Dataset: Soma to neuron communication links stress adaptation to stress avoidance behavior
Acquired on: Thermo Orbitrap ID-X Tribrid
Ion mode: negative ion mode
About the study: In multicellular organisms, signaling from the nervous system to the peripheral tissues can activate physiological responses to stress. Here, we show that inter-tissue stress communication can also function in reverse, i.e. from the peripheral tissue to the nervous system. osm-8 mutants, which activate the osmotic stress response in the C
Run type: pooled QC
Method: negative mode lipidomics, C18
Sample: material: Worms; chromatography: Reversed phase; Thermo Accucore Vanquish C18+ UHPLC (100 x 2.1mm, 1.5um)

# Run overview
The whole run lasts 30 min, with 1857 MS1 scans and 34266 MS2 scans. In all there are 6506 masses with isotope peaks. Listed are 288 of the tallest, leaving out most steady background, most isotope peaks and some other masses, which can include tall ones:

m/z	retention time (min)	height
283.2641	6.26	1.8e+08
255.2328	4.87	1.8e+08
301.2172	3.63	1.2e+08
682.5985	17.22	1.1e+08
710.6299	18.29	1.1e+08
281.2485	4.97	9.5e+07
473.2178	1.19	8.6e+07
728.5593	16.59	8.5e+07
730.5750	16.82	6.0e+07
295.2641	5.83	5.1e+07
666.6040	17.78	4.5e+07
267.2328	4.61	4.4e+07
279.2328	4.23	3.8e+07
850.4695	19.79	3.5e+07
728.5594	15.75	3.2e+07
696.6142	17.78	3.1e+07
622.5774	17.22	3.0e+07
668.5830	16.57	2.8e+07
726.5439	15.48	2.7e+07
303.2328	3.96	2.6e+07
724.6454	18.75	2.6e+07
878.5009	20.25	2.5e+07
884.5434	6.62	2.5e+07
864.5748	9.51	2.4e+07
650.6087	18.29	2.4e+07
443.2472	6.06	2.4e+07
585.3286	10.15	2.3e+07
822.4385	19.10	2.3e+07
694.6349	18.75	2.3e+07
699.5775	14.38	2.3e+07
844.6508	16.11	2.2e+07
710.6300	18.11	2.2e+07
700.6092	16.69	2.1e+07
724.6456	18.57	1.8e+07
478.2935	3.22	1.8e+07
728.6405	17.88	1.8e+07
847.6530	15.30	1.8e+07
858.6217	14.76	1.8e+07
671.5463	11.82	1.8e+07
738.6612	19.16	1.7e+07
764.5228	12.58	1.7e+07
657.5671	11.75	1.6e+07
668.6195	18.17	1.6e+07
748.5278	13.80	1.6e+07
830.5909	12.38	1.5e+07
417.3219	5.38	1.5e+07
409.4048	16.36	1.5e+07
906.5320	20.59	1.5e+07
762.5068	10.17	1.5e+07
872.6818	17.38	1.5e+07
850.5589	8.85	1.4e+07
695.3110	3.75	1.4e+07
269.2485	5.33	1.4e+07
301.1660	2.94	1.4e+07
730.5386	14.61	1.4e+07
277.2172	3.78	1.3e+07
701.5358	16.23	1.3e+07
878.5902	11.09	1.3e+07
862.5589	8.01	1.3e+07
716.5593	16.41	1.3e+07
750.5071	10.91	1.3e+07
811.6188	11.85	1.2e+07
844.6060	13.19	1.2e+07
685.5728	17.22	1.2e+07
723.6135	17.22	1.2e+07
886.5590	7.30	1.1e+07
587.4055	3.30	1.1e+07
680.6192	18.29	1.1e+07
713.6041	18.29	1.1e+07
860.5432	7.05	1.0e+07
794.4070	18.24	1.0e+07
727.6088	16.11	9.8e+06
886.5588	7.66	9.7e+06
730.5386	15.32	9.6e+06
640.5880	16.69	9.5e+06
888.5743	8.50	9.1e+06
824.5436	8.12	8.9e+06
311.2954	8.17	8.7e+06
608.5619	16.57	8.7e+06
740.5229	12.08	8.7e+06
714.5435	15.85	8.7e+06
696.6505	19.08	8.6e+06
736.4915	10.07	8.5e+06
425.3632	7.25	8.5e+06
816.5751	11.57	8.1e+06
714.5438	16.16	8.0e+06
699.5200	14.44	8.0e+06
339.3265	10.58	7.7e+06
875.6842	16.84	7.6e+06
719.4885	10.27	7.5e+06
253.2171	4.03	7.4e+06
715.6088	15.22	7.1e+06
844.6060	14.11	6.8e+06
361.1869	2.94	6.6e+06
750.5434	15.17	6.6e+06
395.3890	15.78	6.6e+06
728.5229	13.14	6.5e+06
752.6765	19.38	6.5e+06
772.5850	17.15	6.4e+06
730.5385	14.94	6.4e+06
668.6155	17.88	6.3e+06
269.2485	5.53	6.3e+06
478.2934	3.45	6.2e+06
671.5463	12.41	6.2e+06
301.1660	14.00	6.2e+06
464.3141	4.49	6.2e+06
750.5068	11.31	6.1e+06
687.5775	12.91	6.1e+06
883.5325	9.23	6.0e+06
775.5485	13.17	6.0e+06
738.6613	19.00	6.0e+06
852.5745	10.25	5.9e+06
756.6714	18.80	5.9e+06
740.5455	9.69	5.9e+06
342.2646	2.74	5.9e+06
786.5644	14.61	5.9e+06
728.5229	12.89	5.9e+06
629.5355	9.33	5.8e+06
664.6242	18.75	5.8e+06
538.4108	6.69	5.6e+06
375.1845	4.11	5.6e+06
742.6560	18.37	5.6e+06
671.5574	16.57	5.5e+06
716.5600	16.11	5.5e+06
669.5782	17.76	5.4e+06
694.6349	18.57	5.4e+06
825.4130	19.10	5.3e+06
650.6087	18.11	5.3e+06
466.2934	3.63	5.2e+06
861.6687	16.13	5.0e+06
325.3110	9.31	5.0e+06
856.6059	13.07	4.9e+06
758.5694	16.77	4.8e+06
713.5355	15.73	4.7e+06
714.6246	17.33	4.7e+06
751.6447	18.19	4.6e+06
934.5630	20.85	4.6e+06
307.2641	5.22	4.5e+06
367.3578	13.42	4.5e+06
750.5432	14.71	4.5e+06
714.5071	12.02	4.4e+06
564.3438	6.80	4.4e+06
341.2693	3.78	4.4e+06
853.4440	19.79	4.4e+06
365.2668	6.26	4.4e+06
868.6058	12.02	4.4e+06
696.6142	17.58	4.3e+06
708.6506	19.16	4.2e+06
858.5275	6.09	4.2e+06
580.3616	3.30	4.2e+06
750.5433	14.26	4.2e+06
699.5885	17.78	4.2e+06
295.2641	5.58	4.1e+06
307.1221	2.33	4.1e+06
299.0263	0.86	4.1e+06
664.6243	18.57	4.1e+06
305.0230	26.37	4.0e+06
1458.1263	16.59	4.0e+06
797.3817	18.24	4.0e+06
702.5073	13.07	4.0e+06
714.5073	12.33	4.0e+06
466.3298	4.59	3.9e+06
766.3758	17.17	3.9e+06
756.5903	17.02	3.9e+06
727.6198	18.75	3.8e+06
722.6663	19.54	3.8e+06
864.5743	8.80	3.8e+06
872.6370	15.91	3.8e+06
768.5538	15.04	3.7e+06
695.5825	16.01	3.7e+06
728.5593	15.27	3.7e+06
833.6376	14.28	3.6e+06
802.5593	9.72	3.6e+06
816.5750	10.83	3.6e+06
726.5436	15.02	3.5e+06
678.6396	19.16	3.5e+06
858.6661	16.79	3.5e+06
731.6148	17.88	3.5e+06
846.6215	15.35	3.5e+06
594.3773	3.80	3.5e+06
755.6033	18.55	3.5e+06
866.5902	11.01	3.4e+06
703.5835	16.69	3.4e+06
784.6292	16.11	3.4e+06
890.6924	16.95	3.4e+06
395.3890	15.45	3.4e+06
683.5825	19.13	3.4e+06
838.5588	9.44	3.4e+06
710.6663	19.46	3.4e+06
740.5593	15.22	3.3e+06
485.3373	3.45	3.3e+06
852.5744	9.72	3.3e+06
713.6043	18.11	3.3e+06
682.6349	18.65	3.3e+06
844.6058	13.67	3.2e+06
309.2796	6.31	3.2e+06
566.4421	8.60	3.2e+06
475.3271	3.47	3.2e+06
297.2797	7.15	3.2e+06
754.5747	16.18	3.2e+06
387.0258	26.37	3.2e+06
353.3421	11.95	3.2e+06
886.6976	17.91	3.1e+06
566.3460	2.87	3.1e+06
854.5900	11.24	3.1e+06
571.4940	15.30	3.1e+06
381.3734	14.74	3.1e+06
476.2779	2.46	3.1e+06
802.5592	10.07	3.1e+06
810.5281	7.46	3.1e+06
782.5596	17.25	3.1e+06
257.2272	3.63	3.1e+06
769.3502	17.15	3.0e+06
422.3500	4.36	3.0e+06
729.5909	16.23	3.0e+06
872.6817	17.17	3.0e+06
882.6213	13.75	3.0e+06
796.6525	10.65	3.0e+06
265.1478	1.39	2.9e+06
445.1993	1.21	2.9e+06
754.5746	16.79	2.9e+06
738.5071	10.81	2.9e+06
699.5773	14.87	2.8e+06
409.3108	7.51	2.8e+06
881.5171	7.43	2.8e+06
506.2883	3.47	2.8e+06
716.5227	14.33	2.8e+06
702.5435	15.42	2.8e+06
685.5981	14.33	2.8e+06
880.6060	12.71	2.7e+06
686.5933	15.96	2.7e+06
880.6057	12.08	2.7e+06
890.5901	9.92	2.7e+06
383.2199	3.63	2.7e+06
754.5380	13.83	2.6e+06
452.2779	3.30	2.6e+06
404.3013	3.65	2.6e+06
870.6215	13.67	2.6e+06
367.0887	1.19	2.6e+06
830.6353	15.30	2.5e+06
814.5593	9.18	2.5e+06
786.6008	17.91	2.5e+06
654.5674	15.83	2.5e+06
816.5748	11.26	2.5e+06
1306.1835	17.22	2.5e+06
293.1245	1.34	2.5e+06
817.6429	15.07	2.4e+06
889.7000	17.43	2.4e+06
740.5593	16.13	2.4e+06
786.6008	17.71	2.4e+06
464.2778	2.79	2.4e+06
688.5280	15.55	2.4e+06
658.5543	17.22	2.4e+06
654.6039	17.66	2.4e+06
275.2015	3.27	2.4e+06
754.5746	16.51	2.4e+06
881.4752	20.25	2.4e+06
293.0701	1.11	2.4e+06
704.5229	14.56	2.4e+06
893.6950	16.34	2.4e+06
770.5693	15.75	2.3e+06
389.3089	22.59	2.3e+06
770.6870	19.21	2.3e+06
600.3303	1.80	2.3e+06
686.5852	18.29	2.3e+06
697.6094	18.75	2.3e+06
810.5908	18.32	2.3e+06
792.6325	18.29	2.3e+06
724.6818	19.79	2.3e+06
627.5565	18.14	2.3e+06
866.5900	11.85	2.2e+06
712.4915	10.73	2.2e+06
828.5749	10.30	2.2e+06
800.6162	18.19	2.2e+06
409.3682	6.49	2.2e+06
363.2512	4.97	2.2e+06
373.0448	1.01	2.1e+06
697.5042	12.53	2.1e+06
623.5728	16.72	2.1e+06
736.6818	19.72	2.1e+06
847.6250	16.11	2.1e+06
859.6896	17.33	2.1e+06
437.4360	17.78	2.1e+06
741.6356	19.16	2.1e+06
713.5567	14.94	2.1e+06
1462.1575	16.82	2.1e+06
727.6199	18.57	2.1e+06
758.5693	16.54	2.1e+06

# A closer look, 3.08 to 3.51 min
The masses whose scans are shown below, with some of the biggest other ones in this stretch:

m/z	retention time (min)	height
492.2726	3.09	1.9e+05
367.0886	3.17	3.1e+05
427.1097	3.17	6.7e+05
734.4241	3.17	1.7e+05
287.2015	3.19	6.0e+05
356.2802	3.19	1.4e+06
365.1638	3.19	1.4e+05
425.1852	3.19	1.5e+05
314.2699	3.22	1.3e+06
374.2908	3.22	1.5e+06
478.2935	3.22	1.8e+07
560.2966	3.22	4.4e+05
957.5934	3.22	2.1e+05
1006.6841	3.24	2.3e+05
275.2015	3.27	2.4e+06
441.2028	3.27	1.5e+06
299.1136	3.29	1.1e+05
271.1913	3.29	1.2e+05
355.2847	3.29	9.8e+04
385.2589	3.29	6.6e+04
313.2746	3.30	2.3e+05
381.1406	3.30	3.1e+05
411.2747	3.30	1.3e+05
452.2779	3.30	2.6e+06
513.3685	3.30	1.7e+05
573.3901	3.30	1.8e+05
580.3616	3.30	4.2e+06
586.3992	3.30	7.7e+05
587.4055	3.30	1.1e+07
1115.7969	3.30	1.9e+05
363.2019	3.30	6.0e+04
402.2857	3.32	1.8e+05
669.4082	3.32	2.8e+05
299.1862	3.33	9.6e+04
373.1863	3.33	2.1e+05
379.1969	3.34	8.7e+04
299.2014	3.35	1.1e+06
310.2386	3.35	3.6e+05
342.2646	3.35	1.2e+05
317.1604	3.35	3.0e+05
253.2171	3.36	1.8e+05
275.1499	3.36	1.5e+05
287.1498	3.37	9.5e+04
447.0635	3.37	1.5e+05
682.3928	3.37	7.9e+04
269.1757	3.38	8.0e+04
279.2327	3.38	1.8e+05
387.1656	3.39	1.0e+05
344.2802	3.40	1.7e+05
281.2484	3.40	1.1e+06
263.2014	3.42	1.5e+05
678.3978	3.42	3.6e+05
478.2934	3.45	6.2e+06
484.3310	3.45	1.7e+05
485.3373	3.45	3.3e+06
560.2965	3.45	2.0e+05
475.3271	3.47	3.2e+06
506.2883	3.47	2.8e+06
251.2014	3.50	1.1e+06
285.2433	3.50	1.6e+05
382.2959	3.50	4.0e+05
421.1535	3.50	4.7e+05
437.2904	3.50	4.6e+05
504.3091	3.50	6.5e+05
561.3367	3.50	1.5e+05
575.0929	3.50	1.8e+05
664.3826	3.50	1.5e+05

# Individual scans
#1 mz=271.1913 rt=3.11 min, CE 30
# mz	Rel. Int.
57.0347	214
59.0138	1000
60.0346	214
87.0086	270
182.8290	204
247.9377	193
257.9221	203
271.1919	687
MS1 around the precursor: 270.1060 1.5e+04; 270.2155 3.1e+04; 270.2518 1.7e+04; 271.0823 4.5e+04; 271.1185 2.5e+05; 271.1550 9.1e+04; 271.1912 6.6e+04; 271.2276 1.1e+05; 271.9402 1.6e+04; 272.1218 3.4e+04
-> Composition C15H27O4-; not identified further. Confidence 0.95.
Peak formulas, by exact mass:
271.1919: C15H27O4- precursor
87.0086: C3H3O3-
59.0138: C2H3O2-
57.0347: C3H5O-

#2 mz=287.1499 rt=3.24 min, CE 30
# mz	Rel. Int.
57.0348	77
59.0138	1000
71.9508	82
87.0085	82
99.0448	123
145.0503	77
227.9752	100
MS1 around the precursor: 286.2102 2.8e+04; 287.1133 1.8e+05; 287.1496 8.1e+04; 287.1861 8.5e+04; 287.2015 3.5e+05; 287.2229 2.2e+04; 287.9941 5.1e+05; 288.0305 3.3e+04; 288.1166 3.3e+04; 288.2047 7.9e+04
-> Ion formula probably C14H23O6-. Confidence 0.62. The spectrum may be mixed.
Peak formulas, by exact mass:
145.0503: C6H9O4-
99.0448: C5H7O2-
87.0085: C3H3O3-
59.0138: C2H3O2-
57.0348: C3H5O-

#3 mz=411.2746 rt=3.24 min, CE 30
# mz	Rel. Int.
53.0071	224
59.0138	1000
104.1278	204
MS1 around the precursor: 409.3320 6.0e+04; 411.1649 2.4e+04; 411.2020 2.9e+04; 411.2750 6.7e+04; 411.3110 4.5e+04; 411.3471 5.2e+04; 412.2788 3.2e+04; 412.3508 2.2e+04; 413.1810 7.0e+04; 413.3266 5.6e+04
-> Ion formula probably C23H39O6-. Confidence 0.88. The spectrum may be mixed.
Peak formulas, by exact mass:
59.0138: C2H3O2-

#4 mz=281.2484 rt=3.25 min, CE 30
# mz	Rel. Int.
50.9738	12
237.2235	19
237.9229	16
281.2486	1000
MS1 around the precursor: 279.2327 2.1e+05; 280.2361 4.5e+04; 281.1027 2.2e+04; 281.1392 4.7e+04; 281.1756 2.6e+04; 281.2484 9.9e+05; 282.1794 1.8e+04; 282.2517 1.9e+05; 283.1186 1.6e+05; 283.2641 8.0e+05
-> Ion formula probably C18H33O2-. A better scan would help confirm this.

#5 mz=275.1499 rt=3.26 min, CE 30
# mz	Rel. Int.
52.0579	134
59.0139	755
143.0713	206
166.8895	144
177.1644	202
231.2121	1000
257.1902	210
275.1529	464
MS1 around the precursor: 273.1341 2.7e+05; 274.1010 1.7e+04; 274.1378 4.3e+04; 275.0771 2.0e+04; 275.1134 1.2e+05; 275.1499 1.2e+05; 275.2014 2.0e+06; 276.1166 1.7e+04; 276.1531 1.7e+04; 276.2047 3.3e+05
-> Ion formula probably C13H23O6-. A better scan would help confirm this. The spectrum may be mixed.

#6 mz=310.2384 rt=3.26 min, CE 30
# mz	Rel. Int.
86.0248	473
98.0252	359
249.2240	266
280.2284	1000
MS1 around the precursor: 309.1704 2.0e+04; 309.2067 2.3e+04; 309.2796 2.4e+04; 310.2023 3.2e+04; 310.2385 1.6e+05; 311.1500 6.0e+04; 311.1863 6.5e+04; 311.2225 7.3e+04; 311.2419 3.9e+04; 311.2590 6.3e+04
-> C18H32NO3-; most likely C18H33NO3 as [M-H]-. No structure assigned. Confidence 0.96.
Peak formulas, by exact mass:
280.2284: C17H30NO2- loss of CH2O
98.0252: C4H4NO2-
86.0248: C3H4NO2-
Structure candidates for C18H33NO3 [M-H]-, most likely first:
CCCCCCCCCCCCC=CC1OC(=O)NC1CO (in silico) (0.08)
C14-homoserine lactone, CCCCCCCCCCCCCC(=O)NC1CCOC1=O (0.04)
none of these (0.88)

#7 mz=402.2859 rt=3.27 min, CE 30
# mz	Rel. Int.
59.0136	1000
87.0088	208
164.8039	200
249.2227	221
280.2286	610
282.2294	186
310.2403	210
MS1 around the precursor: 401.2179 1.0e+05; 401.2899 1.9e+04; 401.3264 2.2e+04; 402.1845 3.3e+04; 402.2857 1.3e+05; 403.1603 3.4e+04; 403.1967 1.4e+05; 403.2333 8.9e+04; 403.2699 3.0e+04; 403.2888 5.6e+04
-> Composition C21H40NO6-; not identified further. A better scan would help confirm this. Confidence 0.92.
Peak formulas, by exact mass:
280.2286: C17H30NO2-
249.2227: C17H29O-
87.0088: C3H3O3-
59.0136: C2H3O2-

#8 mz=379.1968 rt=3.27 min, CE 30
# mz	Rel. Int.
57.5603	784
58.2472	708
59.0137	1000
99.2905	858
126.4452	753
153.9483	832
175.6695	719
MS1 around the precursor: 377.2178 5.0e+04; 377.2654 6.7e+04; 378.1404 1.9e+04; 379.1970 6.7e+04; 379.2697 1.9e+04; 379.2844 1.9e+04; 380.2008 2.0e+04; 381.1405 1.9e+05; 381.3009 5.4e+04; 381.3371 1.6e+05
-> Ion formula probably C17H31O9-. A better scan would help confirm this. Some main peaks are unassigned, so the spectrum may be mixed.

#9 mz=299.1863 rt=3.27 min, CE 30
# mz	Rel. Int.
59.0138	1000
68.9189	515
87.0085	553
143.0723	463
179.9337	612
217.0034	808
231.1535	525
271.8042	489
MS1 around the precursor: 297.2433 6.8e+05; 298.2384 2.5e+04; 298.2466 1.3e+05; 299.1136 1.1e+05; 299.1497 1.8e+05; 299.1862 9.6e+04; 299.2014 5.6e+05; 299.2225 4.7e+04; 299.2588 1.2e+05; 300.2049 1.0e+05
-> Ion formula probably C16H27O5-. A better scan would help confirm this. The spectrum may be mixed.

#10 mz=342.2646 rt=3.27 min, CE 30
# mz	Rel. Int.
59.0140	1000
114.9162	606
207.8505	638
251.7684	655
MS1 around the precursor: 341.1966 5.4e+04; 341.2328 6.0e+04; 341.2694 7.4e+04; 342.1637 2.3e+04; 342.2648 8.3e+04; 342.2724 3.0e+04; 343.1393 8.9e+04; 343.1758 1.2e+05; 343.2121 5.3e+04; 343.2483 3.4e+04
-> Composition C19H36NO4-; not identified further. Some main peaks are unassigned, so the spectrum may be mixed.

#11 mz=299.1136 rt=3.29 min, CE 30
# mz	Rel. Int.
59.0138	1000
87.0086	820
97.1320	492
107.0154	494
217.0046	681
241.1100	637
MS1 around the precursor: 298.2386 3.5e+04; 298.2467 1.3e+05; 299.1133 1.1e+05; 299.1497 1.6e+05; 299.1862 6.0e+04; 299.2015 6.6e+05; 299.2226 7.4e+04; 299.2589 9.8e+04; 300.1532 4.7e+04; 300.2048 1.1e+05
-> Composition C14H19O7-; not identified further. A better scan would help confirm this. The spectrum may be mixed.

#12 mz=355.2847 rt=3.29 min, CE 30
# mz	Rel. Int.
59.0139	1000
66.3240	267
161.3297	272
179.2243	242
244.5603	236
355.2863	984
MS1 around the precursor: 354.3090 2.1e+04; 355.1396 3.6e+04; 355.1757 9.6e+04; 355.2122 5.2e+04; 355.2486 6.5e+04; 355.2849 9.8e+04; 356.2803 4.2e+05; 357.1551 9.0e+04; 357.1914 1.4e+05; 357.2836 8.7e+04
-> Composition C21H39O4-; not identified further. A better scan would help confirm this. The spectrum may be mixed.

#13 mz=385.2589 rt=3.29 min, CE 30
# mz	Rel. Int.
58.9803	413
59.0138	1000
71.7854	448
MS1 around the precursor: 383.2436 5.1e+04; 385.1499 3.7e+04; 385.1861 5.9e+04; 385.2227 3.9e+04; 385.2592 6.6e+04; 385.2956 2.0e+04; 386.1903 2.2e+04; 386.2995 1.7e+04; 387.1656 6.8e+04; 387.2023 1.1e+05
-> Ion formula probably C21H37O6-. A better scan would help confirm this. Confidence 0.84. The spectrum may be mixed.
Peak formulas, by exact mass:
59.0138: C2H3O2-

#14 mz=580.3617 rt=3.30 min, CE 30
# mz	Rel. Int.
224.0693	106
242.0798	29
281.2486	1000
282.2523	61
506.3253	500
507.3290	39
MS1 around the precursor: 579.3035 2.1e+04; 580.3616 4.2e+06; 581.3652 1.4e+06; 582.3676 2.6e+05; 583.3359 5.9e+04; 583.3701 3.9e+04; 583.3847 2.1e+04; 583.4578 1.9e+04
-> A weak lead: LPC 18:1, C26H52NO7P, [M+CH3COO]-. Confidence 0.58.
Peak formulas, by exact mass:
506.3253: C25H49NO7P- loss of C3H6O2
281.2486: C18H33O2-
224.0693: C7H15NO5P-

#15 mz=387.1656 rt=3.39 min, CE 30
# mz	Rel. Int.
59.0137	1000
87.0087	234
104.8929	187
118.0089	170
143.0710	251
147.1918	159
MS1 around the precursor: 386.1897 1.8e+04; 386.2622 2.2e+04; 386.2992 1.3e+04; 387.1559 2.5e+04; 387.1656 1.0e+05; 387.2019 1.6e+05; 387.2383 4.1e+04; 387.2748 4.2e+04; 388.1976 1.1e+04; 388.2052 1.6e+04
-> Composition C18H27O9-; not identified further. Confidence 0.99.
Peak formulas, by exact mass:
143.0710: C7H11O3-
87.0087: C3H3O3-
59.0137: C2H3O2-

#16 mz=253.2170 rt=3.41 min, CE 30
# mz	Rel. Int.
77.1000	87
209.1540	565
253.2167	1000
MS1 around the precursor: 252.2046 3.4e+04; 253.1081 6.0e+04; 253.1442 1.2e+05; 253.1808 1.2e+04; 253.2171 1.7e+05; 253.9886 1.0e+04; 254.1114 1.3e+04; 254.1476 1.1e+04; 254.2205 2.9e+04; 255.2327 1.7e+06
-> Composition C16H29O2-; not identified further. A better scan would help confirm this. Confidence 0.98. The spectrum may be mixed.
Peak formulas, by exact mass:
253.2167: C16H29O2- precursor
209.1540: C13H21O2- loss of C3H8

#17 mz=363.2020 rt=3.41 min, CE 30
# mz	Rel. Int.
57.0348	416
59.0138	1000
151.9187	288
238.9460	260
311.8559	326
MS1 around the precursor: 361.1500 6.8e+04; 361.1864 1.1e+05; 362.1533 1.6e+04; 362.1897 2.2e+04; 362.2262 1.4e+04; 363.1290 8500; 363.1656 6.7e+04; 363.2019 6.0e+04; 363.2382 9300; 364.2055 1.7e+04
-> Composition C17H31O8-; not identified further. Confidence 0.91.
Peak formulas, by exact mass:
59.0138: C2H3O2-
57.0348: C3H5O-

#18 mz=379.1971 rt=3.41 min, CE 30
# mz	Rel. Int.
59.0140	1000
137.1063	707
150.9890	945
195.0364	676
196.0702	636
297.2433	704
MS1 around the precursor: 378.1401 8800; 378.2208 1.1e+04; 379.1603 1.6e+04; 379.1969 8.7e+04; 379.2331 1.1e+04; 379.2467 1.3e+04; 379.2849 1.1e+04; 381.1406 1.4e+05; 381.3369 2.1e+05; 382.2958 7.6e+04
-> Ion formula probably C17H31O9-. A better scan would help confirm this. Some main peaks are unassigned, so the spectrum may be mixed.

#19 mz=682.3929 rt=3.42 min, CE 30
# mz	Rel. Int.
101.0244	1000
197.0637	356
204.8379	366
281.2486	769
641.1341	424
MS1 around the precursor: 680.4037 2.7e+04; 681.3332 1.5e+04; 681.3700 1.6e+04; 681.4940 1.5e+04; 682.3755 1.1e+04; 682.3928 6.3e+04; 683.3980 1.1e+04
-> Ion formula probably C32H61NO12P-. This ion alone may not settle the call. Confidence 0.60.
Peak formulas, by exact mass:
281.2486: C18H33O2-
101.0244: C4H5O3-

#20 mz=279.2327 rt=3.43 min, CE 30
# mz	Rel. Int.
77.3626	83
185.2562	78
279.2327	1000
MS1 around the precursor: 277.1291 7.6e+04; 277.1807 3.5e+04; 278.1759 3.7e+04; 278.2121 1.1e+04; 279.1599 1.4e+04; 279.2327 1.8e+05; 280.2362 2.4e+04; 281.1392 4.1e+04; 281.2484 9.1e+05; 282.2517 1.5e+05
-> Composition C18H31O2-; not identified further. A better scan would help confirm this.

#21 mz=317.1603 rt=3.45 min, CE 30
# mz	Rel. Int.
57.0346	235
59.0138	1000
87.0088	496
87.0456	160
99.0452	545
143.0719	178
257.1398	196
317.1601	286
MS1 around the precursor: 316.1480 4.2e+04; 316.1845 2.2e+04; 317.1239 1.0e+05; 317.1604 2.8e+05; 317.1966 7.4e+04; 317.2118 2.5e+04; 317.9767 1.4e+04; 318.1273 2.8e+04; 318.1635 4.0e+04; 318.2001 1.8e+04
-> Composition C15H25O7-; not identified further. Confidence 0.92.
Peak formulas, by exact mass:
317.1601: C15H25O7- precursor
257.1398: C13H21O5- loss of C2H4O2
143.0719: C7H11O3-
99.0452: C5H7O2-
87.0456: C4H7O2-
87.0088: C3H3O3-
59.0138: C2H3O2-
57.0346: C3H5O-

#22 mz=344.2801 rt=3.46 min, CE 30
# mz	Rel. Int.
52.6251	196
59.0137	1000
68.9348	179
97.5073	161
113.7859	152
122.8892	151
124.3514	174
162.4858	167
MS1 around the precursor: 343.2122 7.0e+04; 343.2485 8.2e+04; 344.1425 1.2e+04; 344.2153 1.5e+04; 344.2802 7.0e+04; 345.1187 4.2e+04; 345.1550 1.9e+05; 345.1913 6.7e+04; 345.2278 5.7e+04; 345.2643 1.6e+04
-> C19H38NO4-; most likely C19H39NO4 as [M-H]-. No structure assigned. Some main peaks are unassigned, so the spectrum may be mixed.

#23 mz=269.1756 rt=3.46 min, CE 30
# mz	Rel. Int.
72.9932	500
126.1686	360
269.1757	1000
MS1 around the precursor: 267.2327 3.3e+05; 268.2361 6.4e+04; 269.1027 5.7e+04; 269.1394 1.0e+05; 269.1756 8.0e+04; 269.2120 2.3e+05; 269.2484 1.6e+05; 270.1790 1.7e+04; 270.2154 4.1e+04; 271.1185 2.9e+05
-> Composition C15H25O4-; not identified further. A better scan would help confirm this. Confidence 0.94. The spectrum may be mixed.
Peak formulas, by exact mass:
269.1757: C15H25O4- precursor
72.9932: C2HO3-

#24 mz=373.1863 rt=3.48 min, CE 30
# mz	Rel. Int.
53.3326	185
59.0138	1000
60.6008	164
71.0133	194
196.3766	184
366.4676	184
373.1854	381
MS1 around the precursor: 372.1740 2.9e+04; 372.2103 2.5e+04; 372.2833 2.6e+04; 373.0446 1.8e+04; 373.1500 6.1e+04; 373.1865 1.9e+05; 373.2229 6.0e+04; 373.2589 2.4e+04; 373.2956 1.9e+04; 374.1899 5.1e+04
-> Composition C18H29O8-; not identified further. A better scan would help confirm this. Confidence 0.96. The spectrum may be mixed.
Peak formulas, by exact mass:
373.1854: C18H29O8- precursor
71.0133: C3H3O2-
59.0138: C2H3O2-

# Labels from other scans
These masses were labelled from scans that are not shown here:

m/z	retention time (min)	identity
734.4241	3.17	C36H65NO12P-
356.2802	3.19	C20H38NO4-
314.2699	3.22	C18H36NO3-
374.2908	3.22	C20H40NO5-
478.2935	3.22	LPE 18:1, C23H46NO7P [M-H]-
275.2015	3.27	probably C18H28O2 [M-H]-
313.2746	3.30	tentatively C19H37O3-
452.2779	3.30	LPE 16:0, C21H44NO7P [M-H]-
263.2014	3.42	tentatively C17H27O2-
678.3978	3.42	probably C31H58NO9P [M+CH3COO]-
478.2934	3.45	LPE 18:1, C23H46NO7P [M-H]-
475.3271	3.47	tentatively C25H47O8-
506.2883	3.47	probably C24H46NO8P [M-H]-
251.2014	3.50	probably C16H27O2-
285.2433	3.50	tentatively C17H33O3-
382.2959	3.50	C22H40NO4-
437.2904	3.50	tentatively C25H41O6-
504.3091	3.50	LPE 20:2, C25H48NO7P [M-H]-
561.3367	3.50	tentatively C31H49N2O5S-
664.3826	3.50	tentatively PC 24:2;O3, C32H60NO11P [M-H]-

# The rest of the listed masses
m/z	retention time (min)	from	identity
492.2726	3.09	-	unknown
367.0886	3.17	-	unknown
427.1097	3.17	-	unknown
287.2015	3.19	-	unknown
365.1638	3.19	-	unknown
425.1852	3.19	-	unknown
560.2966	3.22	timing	probably [M-H+CH3COONa]- of the molecule that gives 478.2935 (LPE 18:1)
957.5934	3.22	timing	probably [2M-H]- of the molecule that gives 478.2935 (LPE 18:1)
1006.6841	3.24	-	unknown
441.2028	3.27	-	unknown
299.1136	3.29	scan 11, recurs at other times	probably C14H19O7- (the spectrum may be mixed) (perhaps background, or a peak's tail)
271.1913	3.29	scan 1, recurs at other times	C15H27O4- (perhaps background, or a peak's tail)
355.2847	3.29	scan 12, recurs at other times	probably C21H39O4- (the spectrum may be mixed) (perhaps background, or a peak's tail)
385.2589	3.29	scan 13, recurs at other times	tentatively C21H37O6- (the spectrum may be mixed) (perhaps background, or a peak's tail)
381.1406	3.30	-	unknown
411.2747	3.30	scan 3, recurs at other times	tentatively C23H39O6- (the spectrum may be mixed) (perhaps background, or a peak's tail)
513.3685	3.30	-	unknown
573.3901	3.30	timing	probably [2M+Na-2H]- of the molecule that gives 275.2015 (C18H28O2)
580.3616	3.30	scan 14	tentatively LPC 18:1, C26H52NO7P [M+CH3COO]-
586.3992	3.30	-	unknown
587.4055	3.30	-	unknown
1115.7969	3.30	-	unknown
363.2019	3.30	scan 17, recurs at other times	C17H31O8- (perhaps background, or a peak's tail)
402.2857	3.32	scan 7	probably C21H40NO6-
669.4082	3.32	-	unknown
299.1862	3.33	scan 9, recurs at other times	tentatively C16H27O5- (the spectrum may be mixed) (perhaps background, or a peak's tail)
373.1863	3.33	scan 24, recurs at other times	probably C18H29O8- (the spectrum may be mixed) (perhaps background, or a peak's tail)
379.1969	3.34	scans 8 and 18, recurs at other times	tentatively C17H31O9- (the spectrum may be mixed) (perhaps background, or a peak's tail)
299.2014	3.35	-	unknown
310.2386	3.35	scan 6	probably C18H33NO3 [M-H]-
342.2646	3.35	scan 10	probably C19H36NO4- (the spectrum may be mixed)
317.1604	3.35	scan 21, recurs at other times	C15H25O7- (perhaps background, or a peak's tail)
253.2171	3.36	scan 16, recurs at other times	probably C16H29O2- (the spectrum may be mixed) (perhaps background, or a peak's tail)
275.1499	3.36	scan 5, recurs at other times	tentatively C13H23O6- (the spectrum may be mixed) (perhaps background, or a peak's tail)
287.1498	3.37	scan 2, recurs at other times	tentatively C14H23O6- (the spectrum may be mixed) (perhaps background, or a peak's tail)
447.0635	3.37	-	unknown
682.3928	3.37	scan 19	tentatively C32H61NO12P-
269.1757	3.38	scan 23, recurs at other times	probably C15H25O4- (the spectrum may be mixed) (perhaps background, or a peak's tail)
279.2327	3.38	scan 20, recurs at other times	probably C18H31O2- (perhaps background, or a peak's tail)
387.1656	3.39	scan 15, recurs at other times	C18H27O9- (perhaps background, or a peak's tail)
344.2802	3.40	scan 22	probably C19H39NO4 [M-H]- (the spectrum may be mixed)
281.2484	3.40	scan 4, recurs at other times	tentatively C18H33O2- (perhaps background, or a peak's tail)
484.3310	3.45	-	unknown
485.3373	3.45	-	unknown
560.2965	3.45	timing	probably [M-H+CH3COONa]- of the molecule that gives 478.2934 (LPE 18:1)
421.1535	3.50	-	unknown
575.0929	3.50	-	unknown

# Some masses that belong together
- At 3.22 min, 3 masses probably come from one molecule, LPE 18:1 (C23H46NO7P): 478.2935 [M-H]-, 560.2966 [M-H+CH3COONa]- and 957.5934 [2M-H]-.
- At 3.27 min, 2 masses probably come from one molecule, C18H28O2: 275.2015 [M-H]- and 573.3901 [2M+Na-2H]-.
- At 3.45 min, 2 masses probably come from one molecule, LPE 18:1 (C23H46NO7P): 478.2934 [M-H]- and 560.2965 [M-H+CH3COONa]-.